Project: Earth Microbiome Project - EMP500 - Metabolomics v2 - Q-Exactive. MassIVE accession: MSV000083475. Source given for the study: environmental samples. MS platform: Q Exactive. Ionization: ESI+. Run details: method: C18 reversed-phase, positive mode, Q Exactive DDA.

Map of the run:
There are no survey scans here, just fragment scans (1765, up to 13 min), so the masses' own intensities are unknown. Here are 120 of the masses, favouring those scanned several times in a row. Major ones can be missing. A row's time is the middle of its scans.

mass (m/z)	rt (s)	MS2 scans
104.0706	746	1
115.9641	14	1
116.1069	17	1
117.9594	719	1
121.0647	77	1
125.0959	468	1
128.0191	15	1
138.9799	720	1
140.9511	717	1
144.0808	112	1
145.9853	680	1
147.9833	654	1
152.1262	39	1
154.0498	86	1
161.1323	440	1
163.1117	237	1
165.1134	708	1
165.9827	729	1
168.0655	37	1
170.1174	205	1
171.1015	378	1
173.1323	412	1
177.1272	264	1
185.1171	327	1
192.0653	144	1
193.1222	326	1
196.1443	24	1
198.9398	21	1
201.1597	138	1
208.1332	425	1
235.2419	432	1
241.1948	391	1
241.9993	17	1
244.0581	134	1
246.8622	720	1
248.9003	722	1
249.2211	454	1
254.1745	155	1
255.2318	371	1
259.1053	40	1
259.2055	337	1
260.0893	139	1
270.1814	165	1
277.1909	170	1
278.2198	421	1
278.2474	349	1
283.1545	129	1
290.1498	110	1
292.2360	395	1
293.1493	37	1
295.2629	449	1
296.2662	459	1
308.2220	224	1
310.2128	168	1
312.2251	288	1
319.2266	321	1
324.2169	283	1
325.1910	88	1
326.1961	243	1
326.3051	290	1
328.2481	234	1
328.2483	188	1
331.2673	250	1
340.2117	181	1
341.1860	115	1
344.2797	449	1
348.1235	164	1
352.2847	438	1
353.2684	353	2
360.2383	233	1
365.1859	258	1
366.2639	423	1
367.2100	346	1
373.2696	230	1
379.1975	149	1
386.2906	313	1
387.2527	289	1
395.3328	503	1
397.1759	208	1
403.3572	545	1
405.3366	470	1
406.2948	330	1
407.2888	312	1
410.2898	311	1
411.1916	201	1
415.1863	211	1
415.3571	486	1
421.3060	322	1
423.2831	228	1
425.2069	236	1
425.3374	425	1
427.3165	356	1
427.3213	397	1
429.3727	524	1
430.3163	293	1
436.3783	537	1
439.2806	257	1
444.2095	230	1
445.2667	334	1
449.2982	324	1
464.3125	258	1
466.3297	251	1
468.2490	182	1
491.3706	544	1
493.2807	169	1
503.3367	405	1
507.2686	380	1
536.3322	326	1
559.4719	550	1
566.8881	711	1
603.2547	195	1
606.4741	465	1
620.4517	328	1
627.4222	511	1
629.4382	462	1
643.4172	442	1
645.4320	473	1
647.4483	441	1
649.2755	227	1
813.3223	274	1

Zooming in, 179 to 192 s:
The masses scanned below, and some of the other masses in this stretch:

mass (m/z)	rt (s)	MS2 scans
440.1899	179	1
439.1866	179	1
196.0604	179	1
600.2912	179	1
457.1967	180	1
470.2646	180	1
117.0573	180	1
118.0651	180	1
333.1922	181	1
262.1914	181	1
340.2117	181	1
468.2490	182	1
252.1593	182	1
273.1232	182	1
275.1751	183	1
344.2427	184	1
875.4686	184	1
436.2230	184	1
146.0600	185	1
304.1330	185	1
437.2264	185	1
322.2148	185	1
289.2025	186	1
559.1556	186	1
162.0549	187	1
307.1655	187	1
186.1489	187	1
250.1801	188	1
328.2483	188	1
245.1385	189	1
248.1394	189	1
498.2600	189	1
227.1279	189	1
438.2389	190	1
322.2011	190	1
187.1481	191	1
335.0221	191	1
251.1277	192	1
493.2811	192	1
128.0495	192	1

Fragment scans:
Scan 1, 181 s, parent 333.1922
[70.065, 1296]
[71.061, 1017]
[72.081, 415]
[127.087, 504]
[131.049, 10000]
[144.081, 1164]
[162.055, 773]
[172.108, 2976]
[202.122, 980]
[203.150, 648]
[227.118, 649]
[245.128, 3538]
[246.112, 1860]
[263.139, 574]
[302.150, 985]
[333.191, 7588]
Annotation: Ion C17H25N4O3+, likely [M+H]+ of C17H24N4O3; structure open.
Peaks:
m/z 333.191 precursor
m/z 302.150 C16H20N3O3+ (loss of CH5N)
m/z 263.139 C14H19N2O3+ (loss of C3H6N2)
m/z 246.112 C14H16NO3+ (loss of C3H9N3)
m/z 245.128 C14H17N2O2+ (loss of C3H8N2O)
m/z 227.118 C14H15N2O+
m/z 203.150 C8H19N4O2+
m/z 202.122 C13H16NO+
m/z 172.108 C7H14N3O2+
m/z 162.055 C9H8NO2+
m/z 144.081 C10H10N+
m/z 131.049 C9H7O+
m/z 127.087 C6H11N2O+
m/z 72.081 C4H10N+
m/z 71.061 C3H7N2+
m/z 70.065 C4H8N+

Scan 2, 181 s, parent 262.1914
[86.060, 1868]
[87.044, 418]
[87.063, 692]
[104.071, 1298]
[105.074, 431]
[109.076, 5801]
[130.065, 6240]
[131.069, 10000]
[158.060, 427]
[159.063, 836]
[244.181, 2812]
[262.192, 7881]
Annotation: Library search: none. Formula: undetermined. Precursor loses H2O to 244.181. By mass alone: 130.065 C9H8N+, 109.076 C6H9N2+, 86.060 C4H8NO+. Often a marker: 130.065 (indole methylene); isomers are possible.

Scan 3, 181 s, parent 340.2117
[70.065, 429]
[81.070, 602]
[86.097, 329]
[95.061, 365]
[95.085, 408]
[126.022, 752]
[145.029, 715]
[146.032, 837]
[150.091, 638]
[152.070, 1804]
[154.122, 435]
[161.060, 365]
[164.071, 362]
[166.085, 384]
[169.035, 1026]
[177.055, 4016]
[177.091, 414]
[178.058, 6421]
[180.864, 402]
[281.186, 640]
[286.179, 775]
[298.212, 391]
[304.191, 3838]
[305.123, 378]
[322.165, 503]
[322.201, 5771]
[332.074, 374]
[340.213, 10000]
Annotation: Best ion formula, uncertain: C18H30NO5+.
Peaks:
m/z 340.213 precursor
m/z 322.201 C18H28NO4+ (loss of H2O)
m/z 304.191 C18H26NO3+ (loss of 2 H2O)
m/z 177.091 C11H13O2+
m/z 177.055 C10H9O3+
m/z 166.085 C9H12NO2+
m/z 164.071 C9H10NO2+
m/z 161.060 C10H9O2+
m/z 154.122 C9H16NO+
m/z 152.070 C8H10NO2+
m/z 150.091 C9H12NO+
m/z 145.029 C9H5O2+
m/z 95.085 C7H11+
m/z 86.097 C5H12N+
m/z 81.070 C6H9+
m/z 70.065 C4H8N+

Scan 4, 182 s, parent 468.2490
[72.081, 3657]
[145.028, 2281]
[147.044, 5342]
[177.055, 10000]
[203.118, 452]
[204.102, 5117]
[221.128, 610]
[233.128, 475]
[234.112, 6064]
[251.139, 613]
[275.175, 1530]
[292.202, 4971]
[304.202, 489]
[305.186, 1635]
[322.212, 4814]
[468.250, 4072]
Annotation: [M+H]+ of C26H33N3O5; a weak lead is COc1cc(C=CC(=O)NCCCCN(CCCN)C(=O)C=Cc2ccc(O)cc2)ccc1O or something close to it. Class: Cinnamic acids and derivatives.
Possible structures for C26H33N3O5 [M+H]+ (probability):
COc1cc(C=CC(=O)NCCCCN(CCCN)C(=O)C=Cc2ccc(O)cc2)ccc1O, p=12%
COc1cc(C=CC(=O)NCCCCNCCCNC(=O)C=Cc2ccc(O)cc2)ccc1O, p=11%
COc1cc(C=CC(=O)N(CCCCN)CCCNC(=O)C=Cc2ccc(O)cc2)ccc1O, p=10%
COc1cc(C=CC(=O)NCCCNCCCCNC(=O)C=Cc2ccc(O)cc2)ccc1O, p=5%
not listed, p=62%
Peaks:
m/z 468.250 precursor
m/z 322.212 C17H28N3O3+
m/z 305.186 C17H25N2O3+
m/z 304.202 C17H26N3O2+
m/z 292.202 C16H26N3O2+
m/z 275.175 C16H23N2O2+
m/z 251.139 C13H19N2O3+
m/z 234.112 C13H16NO3+
m/z 233.128 C13H17N2O2+
m/z 221.128 C12H17N2O2+
m/z 204.102 C12H14NO2+
m/z 203.118 C12H15N2O+
m/z 177.055 C10H9O3+
m/z 147.044 C9H7O2+
m/z 145.028 C9H5O2+
m/z 72.081 C4H10N+

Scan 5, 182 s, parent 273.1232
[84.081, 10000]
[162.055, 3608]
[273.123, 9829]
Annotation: Best ion formula, uncertain: C15H17N2O3+.
Peaks:
m/z 273.123 precursor
m/z 162.055 C9H8NO2+
m/z 84.081 C5H10N+

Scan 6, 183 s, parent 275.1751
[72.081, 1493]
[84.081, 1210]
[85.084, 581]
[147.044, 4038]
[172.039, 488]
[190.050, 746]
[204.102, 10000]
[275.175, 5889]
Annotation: [M+H]+ of C16H22N2O2, probably O=C(C=Cc1ccc(O)cc1)NCCCN1CCCC1.
Possible structures for C16H22N2O2 [M+H]+ (probability):
O=C(C=Cc1ccc(O)cc1)NCCCN1CCCC1, p=71%
not listed, p=29%
Peaks:
m/z 275.175 precursor
m/z 204.102 C12H14NO2+ (piece *CCCNC(=O)C=Cc1ccc(O)cc1)
m/z 147.044 C9H7O2+ coumaroyl acylium
m/z 84.081 C5H10N+ (piece *CN1CCCC1)
m/z 72.081 C4H10N+ (piece *N1CCCC1)

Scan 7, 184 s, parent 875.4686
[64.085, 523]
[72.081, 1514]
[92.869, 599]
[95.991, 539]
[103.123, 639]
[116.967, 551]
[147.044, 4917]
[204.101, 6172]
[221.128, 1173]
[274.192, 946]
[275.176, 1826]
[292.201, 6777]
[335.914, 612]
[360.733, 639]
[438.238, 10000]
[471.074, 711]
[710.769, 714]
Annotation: Best ion formula, uncertain: C50H63N6O8+.
Peaks:
m/z 438.238 C25H32N3O4+
m/z 292.201 C16H26N3O2+
m/z 275.176 C16H23N2O2+
m/z 274.192 C16H24N3O+
m/z 221.128 C12H17N2O2+
m/z 204.101 C12H14NO2+
m/z 147.044 C9H7O2+
m/z 103.123 C5H15N2+
m/z 72.081 C4H10N+

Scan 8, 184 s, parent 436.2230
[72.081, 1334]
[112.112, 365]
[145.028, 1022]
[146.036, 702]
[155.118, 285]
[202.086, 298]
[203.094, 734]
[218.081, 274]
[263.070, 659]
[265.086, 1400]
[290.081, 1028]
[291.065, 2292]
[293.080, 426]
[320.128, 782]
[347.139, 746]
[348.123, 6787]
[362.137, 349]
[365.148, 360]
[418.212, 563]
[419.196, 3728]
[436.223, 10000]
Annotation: Ion C25H30N3O4+, likely [M+H]+ of C25H29N3O4; structure open.
Possible structures for C25H29N3O4 [M+H]+ (probability):
Cadabicine, O=C1C=Cc2ccc(O)c(c2)Oc2ccc(cc2)C=CC(=O)NCCCNCCCCN1, p=28%
O=C1C=Cc2ccc(cc2)Oc2cc(ccc2O)C=CC(=O)NCCCNCCCCN1 (in silico), p=8%
not listed, p=64%
Peaks:
m/z 436.223 precursor
m/z 419.196 C25H27N2O4+ (loss of NH3)
m/z 418.212 C25H28N3O3+ (loss of H2O)
m/z 365.148 C21H21N2O4+ (loss of C4H9N)
m/z 348.123 C21H18NO4+ (loss of C4H12N2)
m/z 347.139 C21H19N2O3+ (loss of C4H11NO)
m/z 320.128 C20H18NO3+
m/z 293.080 C18H13O4+
m/z 291.065 C18H11O4+
m/z 290.081 C18H12NO3+
m/z 265.086 C17H13O3+
m/z 263.070 C17H11O3+
m/z 218.081 C12H12NO3+
m/z 203.094 C12H13NO2+•
m/z 202.086 C12H12NO2+
m/z 155.118 C8H15N2O+
m/z 146.036 C9H6O2+•
m/z 145.028 C9H5O2+
m/z 112.112 C7H14N+
m/z 72.081 C4H10N+

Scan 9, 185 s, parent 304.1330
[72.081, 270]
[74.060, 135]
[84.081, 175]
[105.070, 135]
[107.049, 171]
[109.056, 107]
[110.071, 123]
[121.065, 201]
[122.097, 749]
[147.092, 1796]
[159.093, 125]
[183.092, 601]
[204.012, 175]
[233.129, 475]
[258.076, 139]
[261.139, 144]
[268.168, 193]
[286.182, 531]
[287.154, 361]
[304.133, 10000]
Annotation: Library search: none. Formula: undetermined. By mass alone: 147.092 C9H11N2+, 122.097 C8H12N+, 121.065 C8H9O+, 110.071 C5H8N3+, 107.049 C7H7O+, 105.070 C8H9+, 84.081 C5H10N+, 74.060 C3H8NO+, 72.081 C4H10N+.

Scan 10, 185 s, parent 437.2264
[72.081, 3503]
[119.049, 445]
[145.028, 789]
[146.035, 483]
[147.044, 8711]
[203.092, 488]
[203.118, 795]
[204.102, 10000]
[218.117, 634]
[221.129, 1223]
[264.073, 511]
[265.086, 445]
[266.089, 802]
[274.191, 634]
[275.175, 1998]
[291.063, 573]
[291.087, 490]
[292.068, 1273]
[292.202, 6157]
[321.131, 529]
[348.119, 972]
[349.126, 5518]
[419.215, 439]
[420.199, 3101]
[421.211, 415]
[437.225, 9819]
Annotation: Ion C25H30N3O4+, likely [M+H]+ of C25H29N3O4; structure open. The selected precursor is its M+1 isotope peak.

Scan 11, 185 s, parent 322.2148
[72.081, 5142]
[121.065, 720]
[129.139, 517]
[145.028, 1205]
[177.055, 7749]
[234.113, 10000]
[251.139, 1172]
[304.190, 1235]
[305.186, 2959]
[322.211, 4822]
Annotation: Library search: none. Formula: undetermined. By mass alone: 129.139 C7H17N2+, 121.065 C8H9O+, 72.081 C4H10N+.

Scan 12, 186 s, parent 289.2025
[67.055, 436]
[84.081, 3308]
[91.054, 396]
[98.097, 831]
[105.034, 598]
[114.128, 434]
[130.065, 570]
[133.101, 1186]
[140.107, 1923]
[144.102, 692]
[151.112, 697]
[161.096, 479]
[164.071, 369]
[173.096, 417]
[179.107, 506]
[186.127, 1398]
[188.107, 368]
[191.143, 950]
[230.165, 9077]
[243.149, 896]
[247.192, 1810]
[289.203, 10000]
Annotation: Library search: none. Ranked ion formulas (unconfirmed): C16H25N4O+ 0.28. Precursor loses C2H2O to 247.192. By mass alone: 140.107 C8H14NO+, 130.065 C9H8N+, 98.097 C6H12N+, 84.081 C5H10N+. Often a marker: 84.081 (lysine or pipecolate immonium); isomers are possible.

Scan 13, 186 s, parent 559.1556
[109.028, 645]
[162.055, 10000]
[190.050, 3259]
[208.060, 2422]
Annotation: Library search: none. Ranked ion formulas (unconfirmed): C26H27N2O12+ 0.59; C18H33N4O12P2+ 0.11. Under C26H27N2O12+: assigned ions: 208.060 C10H10NO4+, 190.050 C10H8NO3+, 162.055 C9H8NO2+, 109.028 C6H5O2+.

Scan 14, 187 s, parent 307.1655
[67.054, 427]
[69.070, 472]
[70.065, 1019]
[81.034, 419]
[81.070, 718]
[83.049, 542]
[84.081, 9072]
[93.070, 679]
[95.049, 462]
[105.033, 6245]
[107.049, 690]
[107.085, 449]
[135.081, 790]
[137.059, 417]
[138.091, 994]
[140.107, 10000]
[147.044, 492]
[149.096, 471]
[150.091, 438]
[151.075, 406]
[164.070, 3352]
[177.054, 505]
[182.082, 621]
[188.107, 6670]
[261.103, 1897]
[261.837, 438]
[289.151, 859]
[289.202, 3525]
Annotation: Ion C16H23N2O4+, likely [M+H]+ of C16H22N2O4; structure open. This scan alone may not settle the call.
Peaks:
m/z 188.107 C12H14NO+
m/z 177.054 C10H9O3+
m/z 164.070 C9H10NO2+
m/z 151.075 C9H11O2+
m/z 150.091 C9H12NO+
m/z 149.096 C10H13O+
m/z 147.044 C9H7O2+
m/z 140.107 C8H14NO+
m/z 138.091 C8H12NO+
m/z 135.081 C9H11O+
m/z 107.085 C8H11+
m/z 107.049 C7H7O+
m/z 105.033 C7H5O+
m/z 95.049 C6H7O+
m/z 93.070 C7H9+
m/z 84.081 C5H10N+
m/z 83.049 C5H7O+
m/z 81.070 C6H9+
m/z 81.034 C5H5O+
m/z 70.065 C4H8N+
m/z 69.070 C5H9+
m/z 67.054 C5H7+

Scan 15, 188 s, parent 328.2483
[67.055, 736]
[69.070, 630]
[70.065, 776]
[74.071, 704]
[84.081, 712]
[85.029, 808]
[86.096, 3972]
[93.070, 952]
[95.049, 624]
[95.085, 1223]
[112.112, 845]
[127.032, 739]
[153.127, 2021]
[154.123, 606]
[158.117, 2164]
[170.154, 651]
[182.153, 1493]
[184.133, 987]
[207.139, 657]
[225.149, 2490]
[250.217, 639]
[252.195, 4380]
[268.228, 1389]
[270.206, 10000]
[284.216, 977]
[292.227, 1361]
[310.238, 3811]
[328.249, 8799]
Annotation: Ion formula C18H34NO4+; adduct and structure open.
Peaks:
m/z 328.249 precursor
m/z 310.238 C18H32NO3+ (loss of H2O)
m/z 292.227 C18H30NO2+ (loss of 2 H2O)
m/z 270.206 C15H28NO3+ (loss of C3H6O)
m/z 252.195 C15H26NO2+ (loss of C3H8O2)
m/z 250.217 C16H28NO+ (loss of C2H6O3)
m/z 225.149 C13H21O3+
m/z 184.133 C10H18NO2+
m/z 182.153 C11H20NO+
m/z 170.154 C10H20NO+
m/z 158.117 C8H16NO2+
m/z 154.123 C9H16NO+
m/z 153.127 C10H17O+
m/z 112.112 C7H14N+
m/z 95.085 C7H11+
m/z 95.049 C6H7O+
m/z 93.070 C7H9+
m/z 86.096 C5H12N+
m/z 85.029 C4H5O2+
m/z 84.081 C5H10N+
m/z 70.065 C4H8N+
m/z 69.070 C5H9+
m/z 67.055 C5H7+

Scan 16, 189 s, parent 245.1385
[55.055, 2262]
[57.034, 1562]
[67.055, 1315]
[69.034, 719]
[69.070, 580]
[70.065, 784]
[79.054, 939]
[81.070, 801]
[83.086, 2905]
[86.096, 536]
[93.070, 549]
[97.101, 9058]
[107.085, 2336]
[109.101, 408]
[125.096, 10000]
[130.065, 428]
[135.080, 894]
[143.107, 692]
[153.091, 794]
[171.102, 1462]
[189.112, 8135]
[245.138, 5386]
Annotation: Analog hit: Diethyl 2-methyl-3-oxosuccinate | CCOC(=O)C(=O)C(C)C(=O)OCC | [M+H]+ | delta +42.0470 | +C3H6. That gives C12H20O5 ([M+H]+). The link is tentative.
Peaks:
m/z 245.138 precursor
m/z 189.112 C9H17O4+ (loss of C3H4O)
m/z 171.102 C9H15O3+ (loss of C3H6O2)
m/z 153.091 C9H13O2+ (loss of C3H8O3)
m/z 135.080 C9H11O+
m/z 125.096 C8H13O+
m/z 109.101 C8H13+
m/z 107.085 C8H11+
m/z 97.101 C7H13+
m/z 93.070 C7H9+
m/z 83.086 C6H11+
m/z 81.070 C6H9+
m/z 79.054 C6H7+
m/z 69.070 C5H9+
m/z 69.034 C4H5O+
m/z 67.055 C5H7+
m/z 57.034 C3H5O+
m/z 55.055 C4H7+

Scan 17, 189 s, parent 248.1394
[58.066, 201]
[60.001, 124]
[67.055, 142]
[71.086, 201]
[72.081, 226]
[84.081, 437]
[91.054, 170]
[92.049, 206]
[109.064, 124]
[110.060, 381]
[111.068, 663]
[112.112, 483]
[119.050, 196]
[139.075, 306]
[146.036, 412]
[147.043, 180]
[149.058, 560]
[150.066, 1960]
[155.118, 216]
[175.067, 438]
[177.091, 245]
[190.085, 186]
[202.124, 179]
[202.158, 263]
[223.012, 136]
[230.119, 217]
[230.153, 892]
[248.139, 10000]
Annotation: Best ion formula, uncertain: C13H18N3O2+.
Peaks:
m/z 248.139 precursor
m/z 177.091 C11H13O2+ (loss of C2H5N3)
m/z 155.118 C8H15N2O+ (loss of C5H3NO)
m/z 150.066 C7H8N3O+ (loss of C6H10O)
m/z 149.058 C7H7N3O+•
m/z 147.043 C9H7O2+
m/z 146.036 C9H6O2+•
m/z 139.075 C8H11O2+
m/z 119.050 C8H7O+
m/z 112.112 C7H14N+
m/z 110.060 C6H8NO+
m/z 109.064 C7H9O+
m/z 92.049 C6H6N+
m/z 91.054 C7H7+
m/z 84.081 C5H10N+
m/z 72.081 C4H10N+
m/z 71.086 C5H11+
m/z 67.055 C5H7+
m/z 58.066 C3H8N+

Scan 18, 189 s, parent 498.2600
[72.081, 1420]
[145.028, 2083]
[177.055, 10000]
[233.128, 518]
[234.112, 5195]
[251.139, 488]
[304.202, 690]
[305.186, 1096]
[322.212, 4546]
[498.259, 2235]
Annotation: [M+H]+, C27H35N3O6, COc1cc(C=CC(=O)NCCCCNCCCNC(=O)C=Cc2ccc(O)c(OC)c2)ccc1O, Di-feruloyl-spermidine [level 2]. Compound class: Benzenoids / Phenols.
Peaks:
m/z 498.259 precursor
m/z 322.212 C17H28N3O3+
m/z 305.186 C17H25N2O3+
m/z 234.112 C13H16NO3+ (piece *CCCNC(=O)C=Cc1ccc(O)c(OC)c1)
m/z 177.055 C10H9O3+ feruloyl acylium
m/z 145.028 C9H5O2+

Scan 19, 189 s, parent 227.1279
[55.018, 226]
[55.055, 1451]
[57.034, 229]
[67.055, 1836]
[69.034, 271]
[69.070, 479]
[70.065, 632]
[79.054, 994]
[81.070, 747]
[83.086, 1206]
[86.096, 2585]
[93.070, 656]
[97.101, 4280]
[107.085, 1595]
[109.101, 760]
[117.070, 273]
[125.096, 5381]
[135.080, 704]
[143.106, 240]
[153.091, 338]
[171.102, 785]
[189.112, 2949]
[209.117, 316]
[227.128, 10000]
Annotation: Comes out with scan 16, and together they fit one molecule, C12H20O5, as [M+H]+ there and [M+H-H2O]+ here. Without that clue: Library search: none. Formula: undetermined. Precursor loses C6H10O4 to 81.070. By mass alone: 171.102 C9H15O3+, 135.080 C9H11O+, 125.096 C8H13O+, 109.101 C8H13+, 107.085 C8H11+, 97.101 C7H13+, 93.070 C7H9+, 86.096 C5H12N+, 83.086 C6H11+, 81.070 C6H9+, 79.054 C6H7+, 70.065 C4H8N+, 69.070 C5H9+, 69.034 C4H5O+, 67.055 C5H7+. Often a marker: 86.096 (leucine or isoleucine immonium); isomers are possible.

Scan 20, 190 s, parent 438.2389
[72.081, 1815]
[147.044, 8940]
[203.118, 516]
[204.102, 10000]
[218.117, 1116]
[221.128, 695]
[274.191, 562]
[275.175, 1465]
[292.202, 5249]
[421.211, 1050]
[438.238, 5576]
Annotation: Ion formula C25H32N3O4+; adduct and structure open.
Peaks:
m/z 438.238 precursor
m/z 421.211 C25H29N2O4+ (loss of NH3)
m/z 292.202 C16H26N3O2+
m/z 275.175 C16H23N2O2+
m/z 274.191 C16H24N3O+
m/z 221.128 C12H17N2O2+
m/z 218.117 C13H16NO2+
m/z 204.102 C12H14NO2+
m/z 203.118 C12H15N2O+
m/z 147.044 C9H7O2+
m/z 72.081 C4H10N+

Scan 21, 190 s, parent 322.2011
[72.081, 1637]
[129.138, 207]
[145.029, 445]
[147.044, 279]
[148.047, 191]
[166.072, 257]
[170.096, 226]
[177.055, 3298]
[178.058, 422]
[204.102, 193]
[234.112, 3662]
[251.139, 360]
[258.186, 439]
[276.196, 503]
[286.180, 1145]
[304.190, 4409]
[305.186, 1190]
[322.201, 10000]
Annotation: Best ion formula, uncertain: C18H28NO4+.
Peaks:
m/z 322.201 precursor
m/z 304.190 C18H26NO3+ (loss of H2O)
m/z 286.180 C18H24NO2+ (loss of 2 H2O)
m/z 276.196 C17H26NO2+ (loss of CH2O2)
m/z 258.186 C17H24NO+ (loss of CH2O2 + H2O)
m/z 234.112 C13H16NO3+ (loss of C5H12O)
m/z 204.102 C12H14NO2+
m/z 177.055 C10H9O3+
m/z 170.096 C12H12N+
m/z 147.044 C9H7O2+
m/z 145.029 C9H5O2+
m/z 72.081 C4H10N+

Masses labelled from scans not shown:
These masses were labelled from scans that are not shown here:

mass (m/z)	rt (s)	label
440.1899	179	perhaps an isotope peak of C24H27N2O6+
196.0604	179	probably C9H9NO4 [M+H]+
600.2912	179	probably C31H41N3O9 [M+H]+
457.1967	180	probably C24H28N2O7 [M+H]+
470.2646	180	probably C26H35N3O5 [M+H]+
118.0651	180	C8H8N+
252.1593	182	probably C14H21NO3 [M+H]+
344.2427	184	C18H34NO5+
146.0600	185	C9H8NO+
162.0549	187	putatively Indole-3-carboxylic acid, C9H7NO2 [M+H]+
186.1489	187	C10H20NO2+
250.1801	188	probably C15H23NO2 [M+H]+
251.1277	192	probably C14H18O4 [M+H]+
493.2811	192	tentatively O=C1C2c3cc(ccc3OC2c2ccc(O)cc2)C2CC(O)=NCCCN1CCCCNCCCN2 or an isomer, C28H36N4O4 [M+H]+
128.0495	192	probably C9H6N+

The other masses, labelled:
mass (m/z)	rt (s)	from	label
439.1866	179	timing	probably [M+H-H2O]+ of the molecule that gives 457.1967 (C24H28N2O7)
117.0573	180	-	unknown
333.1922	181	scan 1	probably C17H24N4O3 [M+H]+
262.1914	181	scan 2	unknown
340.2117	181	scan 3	tentatively C18H30NO5+
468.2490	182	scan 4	tentatively COc1cc(C=CC(=O)NCCCCN(CCCN)C(=O)C=Cc2ccc(O)cc2)ccc1O or an isomer, C26H33N3O5 [M+H]+
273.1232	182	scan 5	tentatively C15H17N2O3+
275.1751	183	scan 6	likely O=C(C=Cc1ccc(O)cc1)NCCCN1CCCC1, C16H22N2O2 [M+H]+
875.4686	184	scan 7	tentatively C50H63N6O8+
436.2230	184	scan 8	probably C25H29N3O4 [M+H]+
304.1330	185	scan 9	unknown
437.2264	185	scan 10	perhaps an isotope peak of C25H30N3O4+
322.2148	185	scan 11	unknown
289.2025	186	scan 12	unknown
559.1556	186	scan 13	unknown
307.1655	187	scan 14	probably C16H22N2O4 [M+H]+
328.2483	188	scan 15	C18H34NO4+
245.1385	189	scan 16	probably C12H20O5 [M+H]+
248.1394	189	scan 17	tentatively C13H18N3O2+
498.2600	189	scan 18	putatively Di-feruloyl-spermidine, C27H35N3O6 [M+H]+
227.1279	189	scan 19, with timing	probably [M+H-H2O]+ of the molecule that gives 245.1385 (C12H20O5)
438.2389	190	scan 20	C25H32N3O4+
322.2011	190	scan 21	tentatively C18H28NO4+
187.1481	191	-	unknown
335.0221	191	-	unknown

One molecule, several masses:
- At 180 s, 2 masses probably come from one molecule, C24H28N2O7: 457.1967 [M+H]+ and 439.1866 [M+H-H2O]+.
- At 189 s, 2 masses probably come from one molecule, C12H20O5: 245.1385 [M+H]+ and 227.1279 [M+H-H2O]+.